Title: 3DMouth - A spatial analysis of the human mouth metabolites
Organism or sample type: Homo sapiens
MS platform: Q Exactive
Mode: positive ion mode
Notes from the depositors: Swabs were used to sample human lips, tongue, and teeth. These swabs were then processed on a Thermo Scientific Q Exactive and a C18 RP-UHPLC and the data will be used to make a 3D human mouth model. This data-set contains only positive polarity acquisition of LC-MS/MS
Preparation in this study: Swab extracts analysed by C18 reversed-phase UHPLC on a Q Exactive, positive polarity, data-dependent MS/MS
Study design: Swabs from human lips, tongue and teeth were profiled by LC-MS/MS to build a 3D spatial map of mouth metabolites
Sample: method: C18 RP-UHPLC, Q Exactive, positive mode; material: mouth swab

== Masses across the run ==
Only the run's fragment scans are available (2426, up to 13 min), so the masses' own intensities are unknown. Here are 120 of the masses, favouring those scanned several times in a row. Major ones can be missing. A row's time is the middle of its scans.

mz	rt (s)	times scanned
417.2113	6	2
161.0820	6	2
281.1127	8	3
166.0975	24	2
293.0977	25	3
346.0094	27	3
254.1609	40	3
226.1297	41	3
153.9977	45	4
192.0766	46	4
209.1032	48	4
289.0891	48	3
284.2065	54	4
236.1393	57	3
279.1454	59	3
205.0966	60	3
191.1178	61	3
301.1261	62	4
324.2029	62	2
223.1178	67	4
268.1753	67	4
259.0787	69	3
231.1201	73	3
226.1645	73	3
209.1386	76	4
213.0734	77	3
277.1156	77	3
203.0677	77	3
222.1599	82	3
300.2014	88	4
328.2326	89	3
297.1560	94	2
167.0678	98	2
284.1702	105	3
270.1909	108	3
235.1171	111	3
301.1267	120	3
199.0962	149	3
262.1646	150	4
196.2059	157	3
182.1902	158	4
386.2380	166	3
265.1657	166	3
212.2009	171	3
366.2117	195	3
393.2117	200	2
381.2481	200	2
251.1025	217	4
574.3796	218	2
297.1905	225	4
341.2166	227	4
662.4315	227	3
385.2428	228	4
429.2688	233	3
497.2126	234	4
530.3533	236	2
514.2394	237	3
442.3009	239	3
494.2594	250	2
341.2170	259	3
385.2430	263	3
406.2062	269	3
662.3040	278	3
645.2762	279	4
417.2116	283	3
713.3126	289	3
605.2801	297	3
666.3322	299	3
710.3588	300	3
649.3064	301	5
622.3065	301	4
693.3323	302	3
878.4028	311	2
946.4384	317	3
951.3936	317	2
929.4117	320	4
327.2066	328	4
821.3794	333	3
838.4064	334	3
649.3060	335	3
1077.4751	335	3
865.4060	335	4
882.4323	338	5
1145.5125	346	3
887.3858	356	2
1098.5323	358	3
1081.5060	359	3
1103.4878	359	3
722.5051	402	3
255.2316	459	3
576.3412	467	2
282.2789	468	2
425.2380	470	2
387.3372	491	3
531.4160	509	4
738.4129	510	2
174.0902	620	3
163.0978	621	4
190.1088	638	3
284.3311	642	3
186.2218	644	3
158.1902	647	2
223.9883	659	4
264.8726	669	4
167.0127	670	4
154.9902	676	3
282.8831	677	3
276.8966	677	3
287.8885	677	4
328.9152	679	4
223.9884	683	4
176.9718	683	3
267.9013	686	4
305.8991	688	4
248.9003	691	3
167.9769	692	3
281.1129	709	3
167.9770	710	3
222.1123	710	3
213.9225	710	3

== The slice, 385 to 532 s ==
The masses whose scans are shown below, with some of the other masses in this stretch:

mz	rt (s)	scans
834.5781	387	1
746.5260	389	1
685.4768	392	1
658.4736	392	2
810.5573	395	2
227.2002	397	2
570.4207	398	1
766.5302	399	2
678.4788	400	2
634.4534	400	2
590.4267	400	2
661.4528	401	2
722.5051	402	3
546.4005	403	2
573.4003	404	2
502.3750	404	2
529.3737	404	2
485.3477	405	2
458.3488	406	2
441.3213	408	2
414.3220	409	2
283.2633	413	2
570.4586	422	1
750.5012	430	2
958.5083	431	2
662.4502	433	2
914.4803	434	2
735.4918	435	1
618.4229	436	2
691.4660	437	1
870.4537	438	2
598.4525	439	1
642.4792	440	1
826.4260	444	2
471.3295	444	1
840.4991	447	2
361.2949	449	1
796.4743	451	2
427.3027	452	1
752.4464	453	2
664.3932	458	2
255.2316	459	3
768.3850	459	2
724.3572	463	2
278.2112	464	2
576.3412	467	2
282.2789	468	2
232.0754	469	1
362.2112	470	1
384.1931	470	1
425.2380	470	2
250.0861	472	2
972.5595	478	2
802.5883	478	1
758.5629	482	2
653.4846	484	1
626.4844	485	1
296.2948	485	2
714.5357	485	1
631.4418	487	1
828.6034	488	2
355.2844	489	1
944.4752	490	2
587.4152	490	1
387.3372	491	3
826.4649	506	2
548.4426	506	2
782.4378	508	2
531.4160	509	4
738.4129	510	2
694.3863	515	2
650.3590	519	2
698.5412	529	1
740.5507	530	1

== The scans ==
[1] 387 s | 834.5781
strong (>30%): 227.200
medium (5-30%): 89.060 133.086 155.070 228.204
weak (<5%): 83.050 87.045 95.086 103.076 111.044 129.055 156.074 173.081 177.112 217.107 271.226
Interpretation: Likely formula C40H80O16 ([M+NH4]+, ion C40H84NO16+). (p = 0.84). Class: Fatty Acyls.
Fragment ions: 89.060 C4H9O2+; 227.200 C14H27O2+
Possible structures for C40H80O16 [M+NH4]+ (probability): CCCCCCCCCCCC(=O)OCCOCCOCCOCCOCCOCCOCCOCCOCCOCCOCCOCCOCCOCCO 0.48; other 0.52

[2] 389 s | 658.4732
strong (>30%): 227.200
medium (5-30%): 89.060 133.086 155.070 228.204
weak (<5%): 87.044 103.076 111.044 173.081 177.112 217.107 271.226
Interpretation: Likely CCCCCCCCCCCC(=O)OCCOCCOCCOCCOCCOCCOCCOCCOCCOCCO or a close isomer (C32H64O12, [M+NH4]+). (p = 0.75). Class: Fatty Acyls.
Fragment ions: 89.060 C4H9O2+; 227.200 C14H27O2+

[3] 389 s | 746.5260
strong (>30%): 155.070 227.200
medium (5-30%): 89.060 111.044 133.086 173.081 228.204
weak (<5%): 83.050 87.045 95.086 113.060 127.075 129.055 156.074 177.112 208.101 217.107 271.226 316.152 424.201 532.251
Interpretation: [M+NH4]+ of C36H72O14; a weak lead is CCCCCCCCCCCC(=O)OCCOCCOCCOCCOCCOCCOCCOCCOCCOCCOCCOCCO or something close to it. (p = 0.68). Class: Fatty Acyls.
Fragment ions: 89.060 C4H9O2+; 111.044 C6H7O2+; 173.081 C8H13O4+; 217.107 C10H17O5+; 227.200 C14H27O2+

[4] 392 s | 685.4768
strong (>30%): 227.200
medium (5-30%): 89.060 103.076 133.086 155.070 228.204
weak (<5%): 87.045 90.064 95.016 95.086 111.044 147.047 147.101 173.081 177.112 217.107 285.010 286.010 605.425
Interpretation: Likely CCCCCCCCCCCC(=O)OCCOCCOCCOCCOCCOCCOCCOCCOCCOCCOCCO or a close isomer (C34H68O13, [M+H]+). (p = 0.73).
Fragment ions: 89.060 C4H9O2+; 103.076 C5H11O2+; 227.200 C14H27O2+

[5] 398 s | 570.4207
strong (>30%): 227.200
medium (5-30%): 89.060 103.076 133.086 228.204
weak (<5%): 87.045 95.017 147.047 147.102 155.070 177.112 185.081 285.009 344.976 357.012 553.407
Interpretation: Likely CCCCCCCCCCCC(=O)OCCOCCOCCOCCOCCOCCOCCOCCO or a close isomer (C28H56O10, [M+NH4]+). (p = 0.75). Class: Fatty Acyls.
Fragment ions: 89.060 C4H9O2+; 103.076 C5H11O2+; 227.200 C14H27O2+

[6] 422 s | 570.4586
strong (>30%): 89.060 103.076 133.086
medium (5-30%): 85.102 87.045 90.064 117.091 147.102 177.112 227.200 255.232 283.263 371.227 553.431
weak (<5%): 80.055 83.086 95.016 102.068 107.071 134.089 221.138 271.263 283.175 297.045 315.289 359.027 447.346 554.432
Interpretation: Likely formula C29H60O9 ([M+NH4]+, ion C29H64NO9+). (p = 0.90). Class: Organooxygen compounds.
Fragment ions: 85.102 C6H13+; 87.045 C4H7O2+; 89.060 C4H9O2+; 103.076 C5H11O2+; 117.091 C6H13O2+; 147.102 C7H15O3+; 177.112 C8H17O4+; 221.138 C10H21O5+; 227.200 C14H27O2+; 255.232 C16H31O2+; 283.263 C18H35O2+; 371.227 C16H35O9+ (loss of C13H29N); 553.431 C29H61O9+ (loss of NH3)
Possible structures for C29H60O9 [M+NH4]+ (probability): CCCCCCCCCCCC(C)OCCOCCOCCOCCOCCOCCOCCOCCO 0.26; CCCCCCCCCCCCCOCCOCCOCCOCCOCCOCCOCCOCCO 0.14; CCCCCCCCCCC(CC)OCCOCCOCCOCCOCCOCCOCCOCCO (in silico) 0.04; CCCCCCC(CCCCCC)OCCOCCOCCOCCOCCOCCOCCOCCO (in silico) 0.03; other 0.53

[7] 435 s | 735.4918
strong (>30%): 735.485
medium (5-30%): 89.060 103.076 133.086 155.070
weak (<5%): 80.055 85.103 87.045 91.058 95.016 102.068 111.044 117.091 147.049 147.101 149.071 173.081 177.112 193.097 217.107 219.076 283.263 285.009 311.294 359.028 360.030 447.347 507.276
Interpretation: Small ions: 89.060 C4H9O2+, 87.045 C4H7O2+. Commonly read as 89.060 (polyethylene glycol unit), though other structures fit. Formula: undetermined. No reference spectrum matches.

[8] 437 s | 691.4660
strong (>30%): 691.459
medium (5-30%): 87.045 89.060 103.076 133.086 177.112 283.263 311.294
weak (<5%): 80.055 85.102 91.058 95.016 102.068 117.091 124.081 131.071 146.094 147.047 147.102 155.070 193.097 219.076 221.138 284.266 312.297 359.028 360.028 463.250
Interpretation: Small ions: 89.060 C4H9O2+, 87.045 C4H7O2+, 85.102 C6H13+. Commonly read as 89.060 (polyethylene glycol unit), though other structures fit. Formula: undetermined. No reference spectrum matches.

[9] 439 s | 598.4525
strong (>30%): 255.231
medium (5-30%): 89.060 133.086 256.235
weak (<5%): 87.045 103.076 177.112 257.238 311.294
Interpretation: Likely CCCCCCCCCCCCCC(=O)OCCOCCOCCOCCOCCOCCOCCOCCO or a close isomer (C30H60O10, [M+NH4]+). (p = 0.74). Class: Fatty Acyls.
Fragment ions: 89.060 C4H9O2+; 255.231 C16H31O2+

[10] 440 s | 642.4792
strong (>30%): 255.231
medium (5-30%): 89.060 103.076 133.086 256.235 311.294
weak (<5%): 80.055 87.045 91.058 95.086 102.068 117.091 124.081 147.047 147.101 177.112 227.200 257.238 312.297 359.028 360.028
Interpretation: [M+NH4]+ of C32H64O11; a weak lead is CCCCCCCCCCCCCC(=O)OCCOCCOCCOCCOCCOCCOCCOCCOCCO or something close to it. (p = 0.67). Class: Fatty Acyls.
Fragment ions: 89.060 C4H9O2+; 103.076 C5H11O2+; 177.112 C8H17O4+; 255.231 C16H31O2+; 311.294 C20H39O2+

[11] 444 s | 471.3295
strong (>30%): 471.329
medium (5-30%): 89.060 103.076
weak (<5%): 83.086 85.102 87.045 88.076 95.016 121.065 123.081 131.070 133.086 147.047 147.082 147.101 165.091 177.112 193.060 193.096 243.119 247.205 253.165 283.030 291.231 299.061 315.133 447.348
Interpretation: Small ions: 89.060 C4H9O2+, 87.045 C4H7O2+, 85.102 C6H13+. Commonly read as 89.060 (polyethylene glycol unit), though other structures fit. Candidate ion formulas, none certain: C26H47O7+ 0.23. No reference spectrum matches.

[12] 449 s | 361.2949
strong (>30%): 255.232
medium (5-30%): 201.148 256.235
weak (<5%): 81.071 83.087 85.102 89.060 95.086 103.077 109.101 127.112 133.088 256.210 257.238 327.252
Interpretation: Likely 2-[2-(2-hydroxyethoxy)ethoxy]ethyl tetradecanoate, CCCCCCCCCCCCCC(=O)OCCOCCOCCO or a close isomer (C20H40O5, [M+H]+). (p = 0.74). Class: Fatty Acyls.
Fragment ions: 201.148 C11H21O3+ (loss of C9H20O2); 255.232 C16H31O2+ (loss of C4H10O3)

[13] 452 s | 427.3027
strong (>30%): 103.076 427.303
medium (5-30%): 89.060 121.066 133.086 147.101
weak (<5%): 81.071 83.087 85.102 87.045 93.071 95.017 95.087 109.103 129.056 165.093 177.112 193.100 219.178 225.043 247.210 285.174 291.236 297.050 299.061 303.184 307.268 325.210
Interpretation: Small ions: 89.060 C4H9O2+, 87.045 C4H7O2+, 85.102 C6H13+, 81.071 C6H9+. Commonly read as 89.060 (polyethylene glycol unit), though other structures fit. Formula: undetermined. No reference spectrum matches.

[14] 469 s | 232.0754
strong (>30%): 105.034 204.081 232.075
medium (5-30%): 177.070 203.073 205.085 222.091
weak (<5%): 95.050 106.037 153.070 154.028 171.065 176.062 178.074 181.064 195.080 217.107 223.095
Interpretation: [M+H-H2O]+ of C16H11NO2, probably 2-Cyano-3,3-diphenylacrylic acid, N#CC(C(=O)O)=C(c1ccccc1)c1ccccc1. (p = 0.79). Class: Benzene and substituted derivatives.
Fragment ions: 105.034 C7H5O+ (loss of C9H5N); 177.070 C14H9+ (loss of C2HNO); 203.073 C15H9N+•; 204.081 C15H10N+ (loss of CO); 232.075 C16H10NO+ (precursor)
Possible structures for C16H11NO2 [M+H-H2O]+ (probability): 2-Cyano-3,3-diphenylacrylic acid, N#CC(C(=O)O)=C(c1ccccc1)c1ccccc1 0.79; other 0.21

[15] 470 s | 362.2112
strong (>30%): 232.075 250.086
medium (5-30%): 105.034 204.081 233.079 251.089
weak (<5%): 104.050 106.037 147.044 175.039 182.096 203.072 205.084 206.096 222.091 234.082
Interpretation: Putatively Octocrylene (C24H27NO2, [M+H]+): C(OC(=O)C(C#N)=C(c1ccccc1)c1ccccc1)C(CC)CCCC. (Benzene and substituted derivatives).
Fragment ions: 147.044 C9H7O2+; 182.096 C13H12N+ (loss of C11H16O2); 204.081 C15H10N+ (loss of C9H18O2); 206.096 C15H12N+ (loss of C9H16O2); 222.091 C15H12NO+ (loss of C9H16O); 232.075 C16H10NO+ (loss of C8H18O); 250.086 C16H12NO2+ (loss of C8H16)

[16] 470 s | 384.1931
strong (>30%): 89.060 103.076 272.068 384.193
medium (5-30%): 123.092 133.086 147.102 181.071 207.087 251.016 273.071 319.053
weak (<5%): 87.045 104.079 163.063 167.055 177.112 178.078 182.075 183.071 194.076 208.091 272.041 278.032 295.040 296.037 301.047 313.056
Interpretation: Comes out with scan 15, and together they fit one molecule, C24H27NO2, as [M+H]+ there and [M+Na]+ here. [M+Na]+ of C24H27NO2, probably Octocrylene, CCCCC(CC)COC(=O)C(C#N)=C(c1ccccc1)c1ccccc1. (p = 0.88). Class: Benzene and substituted derivatives. Another ion of the same compound would help confirm this.
Fragment ions: 103.076 C5H11O2+; 272.068 C16H11NNaO2+ (loss of C8H16); 384.193 C24H27NNaO2+ (precursor)

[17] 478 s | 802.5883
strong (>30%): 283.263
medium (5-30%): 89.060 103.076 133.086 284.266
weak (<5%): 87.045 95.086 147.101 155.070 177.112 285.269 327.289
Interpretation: Likely CCCCCCCCCCCCCCCC(=O)OCCOCCOCCOCCOCCOCCOCCOCCOCCOCCOCCOCCO or a close isomer (C40H80O14, [M+NH4]+). (p = 0.72). Class: Fatty Acyls.
Fragment ions: 89.060 C4H9O2+; 103.076 C5H11O2+; 283.263 C18H35O2+

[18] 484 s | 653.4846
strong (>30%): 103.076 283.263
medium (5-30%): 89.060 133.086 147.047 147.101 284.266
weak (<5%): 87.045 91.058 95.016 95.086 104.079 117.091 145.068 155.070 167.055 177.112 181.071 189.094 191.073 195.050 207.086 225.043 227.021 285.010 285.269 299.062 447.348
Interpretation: [M+H]+ of C34H68O11; a weak lead is CCCCCCCCCCCCCCCC(=O)OCCOCCOCCOCCOCCOCCOCCOCCOCCO or something close to it. (p = 0.59).
Fragment ions: 89.060 C4H9O2+; 103.076 C5H11O2+; 147.101 C7H15O3+; 283.263 C18H35O2+

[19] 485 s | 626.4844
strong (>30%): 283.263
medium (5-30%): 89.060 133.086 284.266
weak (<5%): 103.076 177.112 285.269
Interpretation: Likely CCCCCCCCCCCCCCCC(=O)OCCOCCOCCOCCOCCOCCOCCOCCO or a close isomer (C32H64O10, [M+NH4]+). (p = 0.79). Class: Fatty Acyls.
Fragment ions: 89.060 C4H9O2+; 103.076 C5H11O2+; 283.263 C18H35O2+

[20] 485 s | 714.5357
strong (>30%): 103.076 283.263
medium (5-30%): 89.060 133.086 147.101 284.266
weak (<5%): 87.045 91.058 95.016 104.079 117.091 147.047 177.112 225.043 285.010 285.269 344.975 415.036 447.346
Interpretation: Likely CCCCCCCCCCCCCCCC(=O)OCCOCCOCCOCCOCCOCCOCCOCCOCCOCCO or a close isomer (C36H72O12, [M+NH4]+). (p = 0.71).
Fragment ions: 89.060 C4H9O2+; 103.076 C5H11O2+; 147.101 C7H15O3+; 283.263 C18H35O2+

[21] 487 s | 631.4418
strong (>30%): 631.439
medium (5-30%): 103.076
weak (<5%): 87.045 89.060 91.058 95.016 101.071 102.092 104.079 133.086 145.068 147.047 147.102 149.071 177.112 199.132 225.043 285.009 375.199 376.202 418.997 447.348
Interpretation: Comes out with scan 19, and together they fit one molecule, C32H64O10, as [M+NH4]+ there and [M+Na]+ here. [M+Na]+ of C32H64O10; a weak lead is CCCCCCCCCCCCCCCC(=O)OCCOCCOCCOCCOCCOCCOCCOCCO or something close to it. Another ion of the same compound would help confirm this. (p = 0.69).
Fragment ions: 87.045 C4H7O2+; 89.060 C4H9O2+; 103.076 C5H11O2+; 147.102 C7H15O3+; 375.199 C16H32NaO8+; 631.439 C32H64NaO10+ (precursor)

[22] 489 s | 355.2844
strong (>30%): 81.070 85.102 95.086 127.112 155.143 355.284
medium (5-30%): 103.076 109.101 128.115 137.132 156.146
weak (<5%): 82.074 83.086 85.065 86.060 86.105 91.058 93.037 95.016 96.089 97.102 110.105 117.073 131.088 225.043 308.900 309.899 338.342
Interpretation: Likely formula C21H40O5 ([M+H-H2O]+, ion C21H39O4+). (p = 0.74). Class: Glycerolipids.
Fragment ions: 81.070 C6H9+; 83.086 C6H11+; 85.102 C6H13+; 95.086 C7H11+; 103.076 C5H11O2+; 109.101 C8H13+; 127.112 C8H15O+; 137.132 C10H17+; 155.143 C10H19O+; 355.284 C21H39O4+ (precursor)

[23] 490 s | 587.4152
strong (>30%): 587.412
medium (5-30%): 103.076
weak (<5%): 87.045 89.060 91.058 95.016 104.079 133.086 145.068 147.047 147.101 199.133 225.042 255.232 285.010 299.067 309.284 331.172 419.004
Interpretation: Best ion formula, uncertain: C30H60NaO9+. (p = 0.53).
Fragment ions: 89.060 C4H9O2+; 103.076 C5H11O2+; 147.101 C7H15O3+; 199.133 C11H19O3+; 255.232 C16H31O2+; 331.172 C14H28NaO7+; 587.412 C30H60NaO9+ (precursor)

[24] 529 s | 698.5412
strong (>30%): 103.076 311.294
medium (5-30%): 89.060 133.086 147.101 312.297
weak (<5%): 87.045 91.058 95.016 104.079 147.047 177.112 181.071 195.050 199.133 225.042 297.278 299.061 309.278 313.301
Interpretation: Likely CCCCCCCCCCCCCCCCCC(=O)OCCOCCOCCOCCOCCOCCOCCOCCOCCO or a close isomer (C36H72O11, [M+NH4]+). (p = 0.72).
Fragment ions: 89.060 C4H9O2+; 103.076 C5H11O2+; 147.101 C7H15O3+; 311.294 C20H39O2+

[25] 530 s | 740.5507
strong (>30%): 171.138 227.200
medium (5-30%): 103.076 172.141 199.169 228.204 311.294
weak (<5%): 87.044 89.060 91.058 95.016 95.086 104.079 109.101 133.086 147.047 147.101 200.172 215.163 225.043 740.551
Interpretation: Likely CCCCCCCCCCCC(=O)OCCOCCOCCOCCOCCOCCOCCOCCOCCOC(=O)CCCCCCC or a close isomer (C38H74O12, [M+NH4]+). (p = 0.71). Class: Glycerolipids.
Fragment ions: 89.060 C4H9O2+; 103.076 C5H11O2+; 171.138 C10H19O2+; 199.169 C12H23O2+; 227.200 C14H27O2+; 311.294 C20H39O2+; 740.551 C38H78NO12+ (precursor)

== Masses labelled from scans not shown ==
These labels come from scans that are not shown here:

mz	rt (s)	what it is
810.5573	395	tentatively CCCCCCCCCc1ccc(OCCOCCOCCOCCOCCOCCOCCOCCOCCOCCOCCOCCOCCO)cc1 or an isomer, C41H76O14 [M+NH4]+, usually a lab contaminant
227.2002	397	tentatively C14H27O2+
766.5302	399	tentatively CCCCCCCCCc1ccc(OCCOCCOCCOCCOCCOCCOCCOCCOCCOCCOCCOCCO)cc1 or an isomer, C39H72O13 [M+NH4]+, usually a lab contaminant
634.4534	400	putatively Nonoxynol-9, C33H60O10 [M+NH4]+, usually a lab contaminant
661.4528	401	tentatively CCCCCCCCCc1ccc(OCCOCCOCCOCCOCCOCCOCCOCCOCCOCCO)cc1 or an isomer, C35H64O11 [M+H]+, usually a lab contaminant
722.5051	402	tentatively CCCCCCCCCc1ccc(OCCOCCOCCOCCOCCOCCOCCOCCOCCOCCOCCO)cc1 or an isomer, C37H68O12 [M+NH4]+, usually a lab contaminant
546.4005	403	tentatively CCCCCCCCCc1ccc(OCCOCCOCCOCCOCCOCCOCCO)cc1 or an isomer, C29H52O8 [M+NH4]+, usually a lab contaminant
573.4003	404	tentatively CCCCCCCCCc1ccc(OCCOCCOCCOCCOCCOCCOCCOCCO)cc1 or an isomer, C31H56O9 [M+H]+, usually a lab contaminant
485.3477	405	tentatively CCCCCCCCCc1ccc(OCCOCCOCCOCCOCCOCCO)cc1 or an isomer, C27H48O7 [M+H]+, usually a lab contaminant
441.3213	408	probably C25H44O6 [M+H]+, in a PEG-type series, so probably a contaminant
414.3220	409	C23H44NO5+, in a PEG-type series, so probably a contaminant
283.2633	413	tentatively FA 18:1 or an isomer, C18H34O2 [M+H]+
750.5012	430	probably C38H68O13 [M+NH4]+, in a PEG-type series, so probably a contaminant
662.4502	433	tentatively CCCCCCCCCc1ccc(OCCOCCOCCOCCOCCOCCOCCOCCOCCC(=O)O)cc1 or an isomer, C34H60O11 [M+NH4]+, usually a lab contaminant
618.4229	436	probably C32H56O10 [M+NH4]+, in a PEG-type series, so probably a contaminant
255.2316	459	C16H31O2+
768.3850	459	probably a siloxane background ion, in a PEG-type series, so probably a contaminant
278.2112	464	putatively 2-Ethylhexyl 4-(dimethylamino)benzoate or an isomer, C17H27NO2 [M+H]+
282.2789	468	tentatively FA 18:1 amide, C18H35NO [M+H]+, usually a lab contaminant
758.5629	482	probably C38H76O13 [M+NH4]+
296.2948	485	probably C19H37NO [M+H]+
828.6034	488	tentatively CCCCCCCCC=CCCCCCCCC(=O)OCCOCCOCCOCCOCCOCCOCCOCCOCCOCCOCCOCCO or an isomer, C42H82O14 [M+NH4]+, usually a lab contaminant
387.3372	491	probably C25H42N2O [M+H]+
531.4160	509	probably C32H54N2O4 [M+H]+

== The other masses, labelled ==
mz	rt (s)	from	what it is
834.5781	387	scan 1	probably C40H80O16 [M+NH4]+
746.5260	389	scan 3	tentatively CCCCCCCCCCCC(=O)OCCOCCOCCOCCOCCOCCOCCOCCOCCOCCOCCOCCO or an isomer, C36H72O14 [M+NH4]+, usually a lab contaminant
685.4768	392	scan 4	likely CCCCCCCCCCCC(=O)OCCOCCOCCOCCOCCOCCOCCOCCOCCOCCOCCO or an isomer, C34H68O13 [M+H]+, usually a lab contaminant
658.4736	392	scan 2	likely CCCCCCCCCCCC(=O)OCCOCCOCCOCCOCCOCCOCCOCCOCCOCCO or an isomer, C32H64O12 [M+NH4]+, usually a lab contaminant
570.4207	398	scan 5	likely CCCCCCCCCCCC(=O)OCCOCCOCCOCCOCCOCCOCCOCCO or an isomer, C28H56O10 [M+NH4]+, usually a lab contaminant
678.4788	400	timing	probably [M+NH4]+ of the molecule that gives 661.4528 (C35H64O11), usually a lab contaminant
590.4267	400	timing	probably [M+NH4]+ of the molecule that gives 573.4003 (tentatively CCCCCCCCCc1ccc(OCCOCCOCCOCCOCCOCCOCCOCCO)cc1 or an isomer), usually a lab contaminant
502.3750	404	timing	probably [M+NH4]+ of the molecule that gives 485.3477 (tentatively CCCCCCCCCc1ccc(OCCOCCOCCOCCOCCOCCO)cc1 or an isomer), usually a lab contaminant
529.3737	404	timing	probably [M+H]+ of the molecule that gives 546.4005 (tentatively CCCCCCCCCc1ccc(OCCOCCOCCOCCOCCOCCOCCO)cc1 or an isomer), usually a lab contaminant
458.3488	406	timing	probably [M+NH4]+ of the molecule that gives 441.3213 (C25H44O6), in a PEG-type series, so probably a contaminant
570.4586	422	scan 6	probably C29H60O9 [M+NH4]+
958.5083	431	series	likely a PEG-type polymer or detergent, in a series 44.026 Da apart in neutral mass
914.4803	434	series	likely a PEG-type polymer or detergent, in a series 44.026 Da apart in neutral mass
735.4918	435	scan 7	not assigned
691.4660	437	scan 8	not assigned
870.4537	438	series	likely a PEG-type polymer or detergent, in a series 44.026 Da apart in neutral mass
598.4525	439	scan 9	likely CCCCCCCCCCCCCC(=O)OCCOCCOCCOCCOCCOCCOCCOCCO or an isomer, C30H60O10 [M+NH4]+, usually a lab contaminant
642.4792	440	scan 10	tentatively CCCCCCCCCCCCCC(=O)OCCOCCOCCOCCOCCOCCOCCOCCOCCO or an isomer, C32H64O11 [M+NH4]+, usually a lab contaminant
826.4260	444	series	likely a PEG-type polymer or detergent, in a series 44.026 Da apart in neutral mass
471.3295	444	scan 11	not assigned
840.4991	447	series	likely a PEG-type polymer or detergent, in a series 44.026 Da apart in neutral mass
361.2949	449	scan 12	likely 2-[2-(2-hydroxyethoxy)ethoxy]ethyl tetradecanoate or an isomer, C20H40O5 [M+H]+, usually a lab contaminant
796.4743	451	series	likely a PEG-type polymer or detergent, in a series 44.026 Da apart in neutral mass
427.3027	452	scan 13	not assigned
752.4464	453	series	likely a PEG-type polymer or detergent, in a series 44.026 Da apart in neutral mass
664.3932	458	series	likely a PEG-type polymer or detergent, in a series 44.026 Da apart in neutral mass
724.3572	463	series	likely a PEG-type polymer or detergent, in a series 44.026 Da apart in neutral mass
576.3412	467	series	likely a PEG-type polymer or detergent, in a series 44.026 Da apart in neutral mass
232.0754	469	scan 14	likely 2-Cyano-3,3-diphenylacrylic acid, C16H11NO2 [M+H-H2O]+
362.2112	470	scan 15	putatively Octocrylene, C24H27NO2 [M+H]+, usually a lab contaminant
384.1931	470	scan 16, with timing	probably [M+Na]+ of the molecule that gives 362.2112 (putatively Octocrylene), usually a lab contaminant
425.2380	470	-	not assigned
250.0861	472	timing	probably [M+H]+ of the molecule that gives 232.0754 (likely 2-Cyano-3,3-diphenylacrylic acid)
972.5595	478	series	likely a PEG-type polymer or detergent, in a series 44.026 Da apart in neutral mass
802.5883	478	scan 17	likely CCCCCCCCCCCCCCCC(=O)OCCOCCOCCOCCOCCOCCOCCOCCOCCOCCOCCOCCO or an isomer, C40H80O14 [M+NH4]+, usually a lab contaminant
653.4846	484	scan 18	tentatively CCCCCCCCCCCCCCCC(=O)OCCOCCOCCOCCOCCOCCOCCOCCOCCO or an isomer, C34H68O11 [M+H]+, usually a lab contaminant
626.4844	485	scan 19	likely CCCCCCCCCCCCCCCC(=O)OCCOCCOCCOCCOCCOCCOCCOCCO or an isomer, C32H64O10 [M+NH4]+, usually a lab contaminant
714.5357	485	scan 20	likely CCCCCCCCCCCCCCCC(=O)OCCOCCOCCOCCOCCOCCOCCOCCOCCOCCO or an isomer, C36H72O12 [M+NH4]+, usually a lab contaminant
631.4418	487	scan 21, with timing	probably [M+Na]+ of the molecule that gives 626.4844 (C32H64O10), usually a lab contaminant
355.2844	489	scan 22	probably C21H40O5 [M+H-H2O]+
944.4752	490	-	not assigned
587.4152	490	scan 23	tentatively C30H60NaO9+
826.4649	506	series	likely a PEG-type polymer or detergent, in a series 44.026 Da apart in neutral mass
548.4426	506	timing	probably [M+NH4]+ of the molecule that gives 531.4160 (C32H54N2O4)
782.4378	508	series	likely a PEG-type polymer or detergent, in a series 44.026 Da apart in neutral mass
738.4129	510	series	likely a PEG-type polymer or detergent, in a series 44.026 Da apart in neutral mass
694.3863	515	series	likely a PEG-type polymer or detergent, in a series 44.026 Da apart in neutral mass
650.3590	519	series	likely a PEG-type polymer or detergent, in a series 44.026 Da apart in neutral mass
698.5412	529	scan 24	likely CCCCCCCCCCCCCCCCCC(=O)OCCOCCOCCOCCOCCOCCOCCOCCOCCO or an isomer, C36H72O11 [M+NH4]+, usually a lab contaminant
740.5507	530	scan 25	likely CCCCCCCCCCCC(=O)OCCOCCOCCOCCOCCOCCOCCOCCOCCOC(=O)CCCCCCC or an isomer, C38H74O12 [M+NH4]+, usually a lab contaminant

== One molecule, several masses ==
- At 401 s, 2 masses probably come from one molecule, tentatively CCCCCCCCCc1ccc(OCCOCCOCCOCCOCCOCCOCCOCCOCCOCCO)cc1 or an isomer (C35H64O11), usually a lab contaminant: 661.4528 [M+H]+ and 678.4788 [M+NH4]+.
- At 403 s, 2 masses probably come from one molecule, tentatively CCCCCCCCCc1ccc(OCCOCCOCCOCCOCCOCCOCCO)cc1 or an isomer (C29H52O8), usually a lab contaminant: 546.4005 [M+NH4]+ and 529.3737 [M+H]+.
- At 404 s, 2 masses probably come from one molecule, tentatively CCCCCCCCCc1ccc(OCCOCCOCCOCCOCCOCCOCCOCCO)cc1 or an isomer (C31H56O9), usually a lab contaminant: 573.4003 [M+H]+ and 590.4267 [M+NH4]+.
- At 405 s, 2 masses probably come from one molecule, tentatively CCCCCCCCCc1ccc(OCCOCCOCCOCCOCCOCCO)cc1 or an isomer (C27H48O7), usually a lab contaminant: 485.3477 [M+H]+ and 502.3750 [M+NH4]+.
- At 408 s, 2 masses probably come from one molecule, C25H44O6, in a PEG-type series, so probably a contaminant: 441.3213 [M+H]+ and 458.3488 [M+NH4]+.
- At 469 s, 2 masses probably come from one molecule, likely 2-Cyano-3,3-diphenylacrylic acid (C16H11NO2): 232.0754 [M+H-H2O]+ and 250.0861 [M+H]+.
- At 470 s, 2 masses probably come from one molecule, putatively Octocrylene (C24H27NO2), usually a lab contaminant: 362.2112 [M+H]+ and 384.1931 [M+Na]+.
- At 485 s, 2 masses probably come from one molecule, likely CCCCCCCCCCCCCCCC(=O)OCCOCCOCCOCCOCCOCCOCCOCCO or an isomer (C32H64O10), usually a lab contaminant: 626.4844 [M+NH4]+ and 631.4418 [M+Na]+.
- At 509 s, 2 masses probably come from one molecule, C32H54N2O4: 531.4160 [M+H]+ and 548.4426 [M+NH4]+.